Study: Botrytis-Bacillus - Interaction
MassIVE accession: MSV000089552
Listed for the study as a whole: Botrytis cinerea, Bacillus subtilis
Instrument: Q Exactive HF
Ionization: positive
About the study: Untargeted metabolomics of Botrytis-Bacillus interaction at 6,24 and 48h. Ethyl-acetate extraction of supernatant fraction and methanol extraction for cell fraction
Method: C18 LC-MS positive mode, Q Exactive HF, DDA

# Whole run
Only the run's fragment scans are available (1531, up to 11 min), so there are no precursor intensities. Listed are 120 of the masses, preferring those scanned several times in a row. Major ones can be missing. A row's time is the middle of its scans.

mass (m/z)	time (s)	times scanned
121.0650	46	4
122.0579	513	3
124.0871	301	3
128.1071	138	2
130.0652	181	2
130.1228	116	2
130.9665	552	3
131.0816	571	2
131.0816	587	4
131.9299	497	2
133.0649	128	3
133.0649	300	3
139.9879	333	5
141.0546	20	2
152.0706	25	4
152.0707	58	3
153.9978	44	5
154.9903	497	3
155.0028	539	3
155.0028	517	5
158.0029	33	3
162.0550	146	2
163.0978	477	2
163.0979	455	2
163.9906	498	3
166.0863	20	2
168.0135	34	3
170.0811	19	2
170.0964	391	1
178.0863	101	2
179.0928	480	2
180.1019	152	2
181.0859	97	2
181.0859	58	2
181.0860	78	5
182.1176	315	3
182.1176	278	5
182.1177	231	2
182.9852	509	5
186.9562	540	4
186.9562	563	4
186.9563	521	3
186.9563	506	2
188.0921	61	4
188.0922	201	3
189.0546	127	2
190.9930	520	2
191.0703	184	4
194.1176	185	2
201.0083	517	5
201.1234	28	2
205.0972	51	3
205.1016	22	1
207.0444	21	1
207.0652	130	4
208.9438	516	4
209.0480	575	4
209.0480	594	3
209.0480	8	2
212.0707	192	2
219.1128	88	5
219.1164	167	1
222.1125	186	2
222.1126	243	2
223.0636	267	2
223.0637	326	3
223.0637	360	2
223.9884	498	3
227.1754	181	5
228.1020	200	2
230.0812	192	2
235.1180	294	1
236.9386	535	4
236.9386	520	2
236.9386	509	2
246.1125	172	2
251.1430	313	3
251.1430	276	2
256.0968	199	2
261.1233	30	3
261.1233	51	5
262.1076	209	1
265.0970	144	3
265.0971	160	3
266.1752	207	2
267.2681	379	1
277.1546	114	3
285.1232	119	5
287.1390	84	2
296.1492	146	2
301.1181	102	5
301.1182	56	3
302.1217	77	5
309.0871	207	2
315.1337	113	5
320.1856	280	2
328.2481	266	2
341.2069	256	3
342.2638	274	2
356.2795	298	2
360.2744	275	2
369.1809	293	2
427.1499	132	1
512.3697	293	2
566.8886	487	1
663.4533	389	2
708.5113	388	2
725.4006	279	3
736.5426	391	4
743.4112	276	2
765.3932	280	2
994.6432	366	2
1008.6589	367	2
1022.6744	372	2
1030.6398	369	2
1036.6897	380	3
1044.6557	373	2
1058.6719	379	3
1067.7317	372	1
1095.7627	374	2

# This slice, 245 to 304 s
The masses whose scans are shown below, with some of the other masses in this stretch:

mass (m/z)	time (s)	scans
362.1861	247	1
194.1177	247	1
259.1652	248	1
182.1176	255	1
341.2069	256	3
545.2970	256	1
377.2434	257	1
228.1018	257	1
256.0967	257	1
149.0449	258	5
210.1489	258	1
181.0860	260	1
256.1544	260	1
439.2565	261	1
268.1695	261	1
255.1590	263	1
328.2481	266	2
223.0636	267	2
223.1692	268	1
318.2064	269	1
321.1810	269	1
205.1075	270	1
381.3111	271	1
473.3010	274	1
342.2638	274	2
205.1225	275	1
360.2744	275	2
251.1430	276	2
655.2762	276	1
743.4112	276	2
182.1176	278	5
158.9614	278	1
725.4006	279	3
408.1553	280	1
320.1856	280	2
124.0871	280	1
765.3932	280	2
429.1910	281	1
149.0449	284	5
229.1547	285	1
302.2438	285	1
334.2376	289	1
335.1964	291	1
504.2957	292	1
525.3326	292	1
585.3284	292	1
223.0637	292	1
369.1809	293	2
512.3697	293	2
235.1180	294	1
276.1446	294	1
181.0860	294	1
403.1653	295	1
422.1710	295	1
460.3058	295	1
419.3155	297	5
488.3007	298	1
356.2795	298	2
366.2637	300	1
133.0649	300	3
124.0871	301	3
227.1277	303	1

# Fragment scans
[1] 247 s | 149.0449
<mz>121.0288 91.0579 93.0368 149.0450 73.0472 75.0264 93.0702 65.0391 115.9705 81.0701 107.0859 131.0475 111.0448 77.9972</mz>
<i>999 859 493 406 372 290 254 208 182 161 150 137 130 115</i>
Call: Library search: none. Formula: undetermined. Small ions: 111.0448 C6H7O2+.

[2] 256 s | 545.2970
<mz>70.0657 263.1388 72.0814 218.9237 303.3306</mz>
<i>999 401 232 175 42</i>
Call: Ion C28H41N4O7+, likely [M+H]+ of C28H40N4O7; structure open. Confidence 0.85.
Peak formulas, by exact mass:
  m/z 263.1388 C14H19N2O3+
  m/z 72.0814 C4H10N+
  m/z 70.0657 C4H8N+

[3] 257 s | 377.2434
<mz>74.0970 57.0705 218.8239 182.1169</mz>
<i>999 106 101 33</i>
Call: Best ion formula, uncertain: C21H33N2O4+. This scan alone may not settle the call. Confidence 0.69.
Peak formulas, by exact mass:
  m/z 74.0970 C4H12N+
  m/z 57.0705 C4H9+

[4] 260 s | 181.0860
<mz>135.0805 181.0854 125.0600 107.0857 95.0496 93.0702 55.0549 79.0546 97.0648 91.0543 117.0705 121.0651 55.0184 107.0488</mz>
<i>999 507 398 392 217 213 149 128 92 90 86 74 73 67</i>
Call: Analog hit: 4-hydroxyphenylacetic acid | O=C(O)Cc1ccc(O)cc1 | [M+H]+ | delta +28.0313 | +C2H4. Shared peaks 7, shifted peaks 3. Formula C10H12O3, [M+H]+. The scaffold is a hypothesis.
Peak formulas, by exact mass:
  m/z 181.0854 C10H13O3+ precursor
  m/z 135.0805 C9H11O+ (loss of CH2O2)
  m/z 125.0600 C7H9O2+ (loss of C3H4O)
  m/z 107.0857 C8H11+ (loss of C2H2O3)
  m/z 107.0488 C7H7O+ (loss of C3H6O2)
  m/z 97.0648 C6H9O+ (loss of C4H4O2)
  m/z 95.0496 C6H7O+ (loss of C4H6O2)
  m/z 93.0702 C7H9+ (loss of C3H4O3)
  m/z 79.0546 C6H7+ (loss of C4H6O3)
  m/z 55.0549 C4H7+ (loss of C6H6O3)

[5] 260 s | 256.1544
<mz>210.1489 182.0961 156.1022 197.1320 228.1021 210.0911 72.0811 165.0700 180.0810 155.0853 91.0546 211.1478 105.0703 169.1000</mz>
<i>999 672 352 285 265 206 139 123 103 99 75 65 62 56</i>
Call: The ion is C13H22NO4+.

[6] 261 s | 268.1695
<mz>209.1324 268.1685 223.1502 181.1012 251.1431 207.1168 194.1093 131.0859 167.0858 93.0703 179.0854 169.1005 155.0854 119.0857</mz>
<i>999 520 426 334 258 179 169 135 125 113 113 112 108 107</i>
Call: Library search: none. Formula: undetermined. Neutral losses: NH3 to 251.1431. Small ions: 131.0859 C10H11+, 119.0857 C9H11+, 93.0703 C7H9+.

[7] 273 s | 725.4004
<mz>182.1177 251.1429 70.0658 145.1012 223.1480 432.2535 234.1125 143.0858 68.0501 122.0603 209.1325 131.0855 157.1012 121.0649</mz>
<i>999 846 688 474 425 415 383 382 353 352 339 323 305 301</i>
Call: Best ion formula, uncertain: C40H57N2O10+. Confidence 0.59.
Peak formulas, by exact mass:
  m/z 432.2535 C28H34NO3+
  m/z 251.1429 C18H19O+
  m/z 234.1125 C13H16NO3+
  m/z 223.1480 C17H19+
  m/z 209.1325 C16H17+
  m/z 182.1177 C10H16NO2+
  m/z 157.1012 C12H13+
  m/z 145.1012 C11H13+
  m/z 143.0858 C11H11+
  m/z 131.0855 C10H11+
  m/z 122.0603 C7H8NO+
  m/z 121.0649 C8H9O+
  m/z 70.0658 C4H8N+
  m/z 68.0501 C4H6N+

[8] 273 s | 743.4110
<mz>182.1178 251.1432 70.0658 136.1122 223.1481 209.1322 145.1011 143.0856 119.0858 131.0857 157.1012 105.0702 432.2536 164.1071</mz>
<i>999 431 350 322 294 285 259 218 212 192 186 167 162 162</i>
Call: Best ion formula, uncertain: C40H59N2O11+. Confidence 0.59.
Peak formulas, by exact mass:
  m/z 432.2536 C28H34NO3+
  m/z 251.1432 C18H19O+
  m/z 223.1481 C17H19+
  m/z 209.1322 C16H17+
  m/z 182.1178 C10H16NO2+
  m/z 164.1071 C10H14NO+
  m/z 157.1012 C12H13+
  m/z 145.1011 C11H13+
  m/z 143.0856 C11H11+
  m/z 136.1122 C9H14N+
  m/z 131.0857 C10H11+
  m/z 119.0858 C9H11+
  m/z 105.0702 C8H9+
  m/z 70.0658 C4H8N+

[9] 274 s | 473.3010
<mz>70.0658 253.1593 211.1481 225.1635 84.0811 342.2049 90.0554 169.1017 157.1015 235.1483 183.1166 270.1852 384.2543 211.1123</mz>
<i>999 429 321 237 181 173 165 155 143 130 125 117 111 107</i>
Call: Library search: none. Ranked ion formulas (unconfirmed): C27H41N2O5+ 0.64. Assuming C27H41N2O5+: assigned product ions: 384.2543 C24H34NO3+, 270.1852 C18H24NO+, 253.1593 C18H21O+, 235.1483 C18H19+, 225.1635 C17H21+, 211.1481 C16H19+, 211.1123 C15H15O+, 183.1166 C14H15+, 169.1017 C13H13+, 157.1015 C12H13+, 90.0554 C3H8NO2+, 84.0811 C5H10N+, 70.0658 C4H8N+.

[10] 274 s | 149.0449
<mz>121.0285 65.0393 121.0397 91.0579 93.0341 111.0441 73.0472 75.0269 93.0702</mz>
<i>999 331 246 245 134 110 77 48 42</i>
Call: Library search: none. Formula: undetermined. Small ions: 111.0441 C6H7O2+.

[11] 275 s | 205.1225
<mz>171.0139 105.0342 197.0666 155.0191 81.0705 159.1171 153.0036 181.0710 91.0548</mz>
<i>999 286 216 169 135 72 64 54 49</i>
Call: Ion C13H17O2+, likely [M+H]+ of C13H16O2; structure open. Some main peaks are unassigned, so the spectrum may be mixed.

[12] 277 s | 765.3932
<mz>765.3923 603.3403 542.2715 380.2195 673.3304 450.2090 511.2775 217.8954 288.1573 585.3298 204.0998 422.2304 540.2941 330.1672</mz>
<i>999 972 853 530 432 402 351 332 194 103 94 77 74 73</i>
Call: Tentatively CC(C=CC=CC=CCNC(=O)C(CC(C)C)OC1OC(CO)C(O)C(O)C1O)=CC=CC=C(C)C(O)CC(=O)NC(C)=CC=CC=CC(C)C(=O)O or a related isomer (C40H58N2O11, [M+Na]+). Confidence 0.53. Likely class: Fatty Acyls.
Peak formulas, by exact mass:
  m/z 765.3923 C40H58N2NaO11+ precursor
  m/z 673.3304 C33H50N2NaO11+ (loss of C7H8)
  m/z 603.3403 C34H48N2NaO6+ (loss of C6H10O5)
  m/z 585.3298 C34H46N2NaO5+ (loss of C6H12O6)
  m/z 542.2715 C25H43NaO11+•
  m/z 540.2941 C29H43NNaO7+
  m/z 511.2775 C27H40N2NaO6+
  m/z 422.2304 C24H33NNaO4+
  m/z 380.2195 C22H31NNaO3+
  m/z 288.1573 C15H23NNaO3+
  m/z 204.0998 C10H15NNaO2+

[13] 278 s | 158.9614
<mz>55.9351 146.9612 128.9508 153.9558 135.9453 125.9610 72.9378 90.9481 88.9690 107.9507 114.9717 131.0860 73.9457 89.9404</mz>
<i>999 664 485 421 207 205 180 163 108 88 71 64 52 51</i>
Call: Reads as salt cluster ion. Confidence 0.80.

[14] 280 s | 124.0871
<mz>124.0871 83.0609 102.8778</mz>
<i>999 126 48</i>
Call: The ion is C6H10N3+. This scan alone may not settle the call. Confidence 0.95.
Peak formulas, by exact mass:
  m/z 124.0871 C6H10N3+ precursor
  m/z 83.0609 C4H7N2+ (loss of C2H3N)

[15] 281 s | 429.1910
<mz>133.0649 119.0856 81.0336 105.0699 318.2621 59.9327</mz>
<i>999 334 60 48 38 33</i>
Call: Best ion formula, uncertain: C24H29O7+. Confidence 0.88.
Peak formulas, by exact mass:
  m/z 133.0649 C9H9O+
  m/z 119.0856 C9H11+
  m/z 105.0699 C8H9+
  m/z 81.0336 C5H5O+

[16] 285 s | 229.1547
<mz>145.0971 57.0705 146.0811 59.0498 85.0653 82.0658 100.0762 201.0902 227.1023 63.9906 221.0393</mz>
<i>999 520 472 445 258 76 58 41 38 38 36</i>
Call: Ion C11H21N2O3+, likely [M+H]+ of C11H20N2O3; structure open. Confidence 0.72.
Peak formulas, by exact mass:
  m/z 146.0811 C6H12NO3+ (loss of C5H9N)
  m/z 145.0971 C6H13N2O2+ (loss of C5H8O)
  m/z 100.0762 C5H10NO+ (loss of C6H11NO2)
  m/z 85.0653 C5H9O+ (loss of C6H12N2O2)
  m/z 82.0658 C5H8N+ (loss of C6H13NO3)
  m/z 59.0498 C3H7O+ (loss of C8H14N2O2)
  m/z 57.0705 C4H9+ (loss of C7H12N2O3)
Chance of each structure for C11H20N2O3 [M+H]+:
  Oximoaspergillimide, CC(C)CC(=O)NC(=O)C(CC(C)C)=NO, p=35%
  none of these, p=65%

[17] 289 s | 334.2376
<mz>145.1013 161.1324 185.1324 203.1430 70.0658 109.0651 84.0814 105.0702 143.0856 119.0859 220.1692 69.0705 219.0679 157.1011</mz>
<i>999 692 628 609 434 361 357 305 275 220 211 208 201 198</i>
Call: The ion is C20H32NO3+. Confidence 1.00.
Peak formulas, by exact mass:
  m/z 220.1692 C14H22NO+ (loss of C6H10O2)
  m/z 203.1430 C14H19O+ (loss of C6H13NO2)
  m/z 185.1324 C14H17+ (loss of C6H15NO3)
  m/z 161.1324 C12H17+ (loss of C8H15NO3)
  m/z 157.1011 C12H13+ (loss of C8H19NO3)
  m/z 145.1013 C11H13+ (loss of C9H19NO3)
  m/z 143.0856 C11H11+ (loss of C9H21NO3)
  m/z 119.0859 C9H11+
  m/z 109.0651 C7H9O+
  m/z 105.0702 C8H9+
  m/z 84.0814 C5H10N+
  m/z 70.0658 C4H8N+
  m/z 69.0705 C5H9+

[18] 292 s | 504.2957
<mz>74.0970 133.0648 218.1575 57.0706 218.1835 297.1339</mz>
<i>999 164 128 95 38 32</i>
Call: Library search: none. Ranked ion formulas (unconfirmed): C28H42NO7+ 0.58. Assuming C28H42NO7+: assigned ions: 133.0648 C9H9O+, 57.0706 C4H9+.

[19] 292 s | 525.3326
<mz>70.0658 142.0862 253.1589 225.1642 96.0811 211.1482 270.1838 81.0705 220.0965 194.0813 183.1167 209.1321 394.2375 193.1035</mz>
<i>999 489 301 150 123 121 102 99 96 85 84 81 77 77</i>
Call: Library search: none. Formula: undetermined. Small ions: 142.0862 C7H12NO2+, 96.0811 C6H10N+.

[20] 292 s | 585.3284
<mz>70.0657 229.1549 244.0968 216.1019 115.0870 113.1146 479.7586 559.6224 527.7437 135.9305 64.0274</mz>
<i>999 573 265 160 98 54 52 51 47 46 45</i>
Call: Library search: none. Ranked ion formulas (unconfirmed): C31H45N4O7+ 0.17. Small ions: 115.0870 C5H11N2O+, 70.0657 C4H8N+. Commonly read as 70.0657 (proline immonium), though other structures fit.

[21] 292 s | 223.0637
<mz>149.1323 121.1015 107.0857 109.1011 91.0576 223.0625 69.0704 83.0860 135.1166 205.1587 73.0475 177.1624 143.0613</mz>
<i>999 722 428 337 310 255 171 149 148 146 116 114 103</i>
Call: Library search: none. Formula: undetermined. Small ions: 107.0857 C8H11+, 83.0860 C6H11+, 69.0704 C5H9+.

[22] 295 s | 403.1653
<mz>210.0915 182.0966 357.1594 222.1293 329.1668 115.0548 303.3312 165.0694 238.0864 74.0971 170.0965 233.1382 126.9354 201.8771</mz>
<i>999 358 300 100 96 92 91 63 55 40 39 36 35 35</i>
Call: Ion C24H23N2O4+, likely [M+H]+ of C24H22N2O4; structure open. Confidence 0.86. Likely class: Carboxylic acids and derivatives.
Peak formulas, by exact mass:
  m/z 238.0864 C15H12NO2+ (loss of C9H11NO2)
  m/z 210.0915 C14H12NO+ (loss of C10H11NO3)
  m/z 182.0966 C13H12N+
  m/z 165.0694 C13H9+
  m/z 115.0548 C9H7+
  m/z 74.0971 C4H12N+

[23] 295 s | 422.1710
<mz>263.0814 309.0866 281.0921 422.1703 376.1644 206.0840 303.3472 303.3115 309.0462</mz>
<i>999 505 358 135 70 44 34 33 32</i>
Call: Ion C23H24N3O5+, likely [M+H]+ of C23H23N3O5; structure open. Confidence 0.88.
Peak formulas, by exact mass:
  m/z 422.1703 C23H24N3O5+ precursor
  m/z 281.0921 C16H13N2O3+ (loss of C7H11NO2)
  m/z 263.0814 C16H11N2O2+ (loss of C7H13NO3)
Chance of each structure for C23H23N3O5 [M+H]+:
  CC(C)CC(NC(=O)c1cc2c([nH]c3ccccc32)c(-c2ccc(CO)o2)n1)C(=O)O (in silico), p=11%
  CCC(C)C(NC(=O)c1cc2c([nH]c3ccccc32)c(-c2ccc(CO)o2)n1)C(=O)O (in silico), p=8%
  none of these, p=81%

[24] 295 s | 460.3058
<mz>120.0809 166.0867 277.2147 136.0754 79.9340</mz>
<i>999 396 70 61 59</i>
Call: Ion C27H42NO5+, likely [M+H]+ of C27H41NO5; structure open. Confidence 0.83. Likely class: Carboxylic acids and derivatives.
Peak formulas, by exact mass:
  m/z 166.0867 C9H12NO2+
  m/z 136.0754 C8H10NO+
  m/z 120.0809 C8H10N+

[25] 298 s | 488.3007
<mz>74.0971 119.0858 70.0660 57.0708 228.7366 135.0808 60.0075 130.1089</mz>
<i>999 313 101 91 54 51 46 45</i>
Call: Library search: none. Ranked ion formulas (unconfirmed): C28H42NO6+ 0.51. Assuming C28H42NO6+: assigned product ions: 135.0808 C9H11O+, 119.0858 C9H11+, 74.0971 C4H12N+, 70.0660 C4H8N+, 60.0075 CH2NO2+, 57.0708 C4H9+.

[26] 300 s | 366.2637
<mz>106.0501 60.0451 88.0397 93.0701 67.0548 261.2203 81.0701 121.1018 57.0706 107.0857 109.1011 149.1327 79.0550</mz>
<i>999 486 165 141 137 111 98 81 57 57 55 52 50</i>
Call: Ion C21H36NO4+, likely [M+H]+ of C21H35NO4; structure open. Confidence 0.99. Likely class: Carboxylic acids and derivatives.
Peak formulas, by exact mass:
  m/z 149.1327 C11H17+
  m/z 121.1018 C9H13+
  m/z 109.1011 C8H13+
  m/z 107.0857 C8H11+
  m/z 106.0501 C3H8NO3+
  m/z 93.0701 C7H9+
  m/z 88.0397 C3H6NO2+
  m/z 81.0701 C6H9+
  m/z 79.0550 C6H7+
  m/z 67.0548 C5H7+
  m/z 60.0451 C2H6NO+
  m/z 57.0706 C4H9+

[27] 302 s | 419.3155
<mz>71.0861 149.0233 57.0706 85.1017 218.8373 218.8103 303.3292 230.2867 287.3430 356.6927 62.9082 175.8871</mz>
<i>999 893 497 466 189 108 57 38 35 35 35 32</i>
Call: Ion C26H43O4+, likely [M+H]+ of C26H42O4; structure open. Confidence 0.96. Likely class: Benzene and substituted derivatives.
Peak formulas, by exact mass:
  m/z 149.0233 C8H5O3+
  m/z 85.1017 C6H13+
  m/z 71.0861 C5H11+
  m/z 57.0706 C4H9+

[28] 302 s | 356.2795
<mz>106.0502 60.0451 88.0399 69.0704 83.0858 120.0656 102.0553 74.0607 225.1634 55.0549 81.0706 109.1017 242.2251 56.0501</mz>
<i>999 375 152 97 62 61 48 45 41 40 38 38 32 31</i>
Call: A weak lead: FA 17:1 amide of serine, C20H37NO4, [M+H]+. Confidence 0.61.
Peak formulas, by exact mass:
  m/z 225.1634 C17H21+
  m/z 120.0656 C4H10NO3+
  m/z 106.0502 C3H8NO3+
  m/z 102.0553 C4H8NO2+
  m/z 88.0399 C3H6NO2+
  m/z 83.0858 C6H11+
  m/z 74.0607 C3H8NO+
  m/z 69.0704 C5H9+
  m/z 60.0451 C2H6NO+

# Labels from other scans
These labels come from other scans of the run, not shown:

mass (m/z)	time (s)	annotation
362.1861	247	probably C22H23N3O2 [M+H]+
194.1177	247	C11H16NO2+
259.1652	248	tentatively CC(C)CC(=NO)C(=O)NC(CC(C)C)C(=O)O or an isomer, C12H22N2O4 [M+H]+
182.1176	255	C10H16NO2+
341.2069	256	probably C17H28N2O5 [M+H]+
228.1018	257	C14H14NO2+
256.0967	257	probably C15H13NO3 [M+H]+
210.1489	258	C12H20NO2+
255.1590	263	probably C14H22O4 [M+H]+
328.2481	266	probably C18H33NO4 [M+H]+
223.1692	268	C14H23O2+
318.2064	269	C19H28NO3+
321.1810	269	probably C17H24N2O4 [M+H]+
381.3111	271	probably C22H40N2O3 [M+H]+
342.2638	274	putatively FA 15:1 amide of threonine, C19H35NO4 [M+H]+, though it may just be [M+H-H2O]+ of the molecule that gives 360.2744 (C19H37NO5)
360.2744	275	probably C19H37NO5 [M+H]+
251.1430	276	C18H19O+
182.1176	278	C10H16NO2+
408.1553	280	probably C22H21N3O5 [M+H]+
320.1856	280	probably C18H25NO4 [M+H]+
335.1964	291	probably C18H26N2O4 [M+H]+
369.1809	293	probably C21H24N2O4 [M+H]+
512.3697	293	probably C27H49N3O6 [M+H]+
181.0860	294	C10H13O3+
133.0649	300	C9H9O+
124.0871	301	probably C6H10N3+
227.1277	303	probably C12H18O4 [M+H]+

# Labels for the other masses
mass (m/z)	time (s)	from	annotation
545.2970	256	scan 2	probably C28H40N4O7 [M+H]+
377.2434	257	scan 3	tentatively C21H33N2O4+
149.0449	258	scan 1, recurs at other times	no label (perhaps background, or a peak's tail)
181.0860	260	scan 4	probably C10H12O3 [M+H]+
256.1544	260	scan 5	probably C13H22NO4+
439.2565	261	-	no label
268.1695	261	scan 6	no label
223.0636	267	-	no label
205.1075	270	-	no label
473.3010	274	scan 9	no label
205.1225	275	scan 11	probably C13H16O2 [M+H]+ (the spectrum may be mixed)
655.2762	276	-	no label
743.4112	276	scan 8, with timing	probably [M+H]+ of the molecule that gives 765.3932 (C40H58N2O11)
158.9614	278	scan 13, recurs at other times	probably a salt cluster ion (perhaps background, or a peak's tail)
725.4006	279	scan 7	tentatively C40H57N2O10+
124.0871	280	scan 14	probably C6H10N3+
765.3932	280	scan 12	tentatively CC(C=CC=CC=CCNC(=O)C(CC(C)C)OC1OC(CO)C(O)C(O)C1O)=CC=CC=C(C)C(O)CC(=O)NC(C)=CC=CC=CC(C)C(=O)O or an isomer, C40H58N2O11 [M+Na]+
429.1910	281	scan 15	tentatively C24H29O7+
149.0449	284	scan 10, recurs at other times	no label (perhaps background, or a peak's tail)
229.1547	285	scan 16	probably C11H20N2O3 [M+H]+
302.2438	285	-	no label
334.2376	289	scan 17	C20H32NO3+
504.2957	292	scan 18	no label
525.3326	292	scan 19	no label
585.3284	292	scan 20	no label
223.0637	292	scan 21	no label
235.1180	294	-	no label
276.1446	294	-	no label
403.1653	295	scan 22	probably C24H22N2O4 [M+H]+
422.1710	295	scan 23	probably C23H23N3O5 [M+H]+
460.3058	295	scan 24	probably C27H41NO5 [M+H]+
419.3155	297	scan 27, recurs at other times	probably C26H42O4 [M+H]+ (perhaps background, or a peak's tail)
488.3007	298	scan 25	no label
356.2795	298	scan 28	tentatively FA 17:1 amide of serine, C20H37NO4 [M+H]+
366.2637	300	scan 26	probably C21H35NO4 [M+H]+

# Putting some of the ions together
- At 280 s, 2 masses probably come from one molecule, tentatively CC(C=CC=CC=CCNC(=O)C(CC(C)C)OC1OC(CO)C(O)C(O)C1O)=CC=CC=C(C)C(O)CC(=O)NC(C)=CC=CC=CC(C)C(=O)O or an isomer (C40H58N2O11): 765.3932 [M+Na]+ and 743.4112 [M+H]+.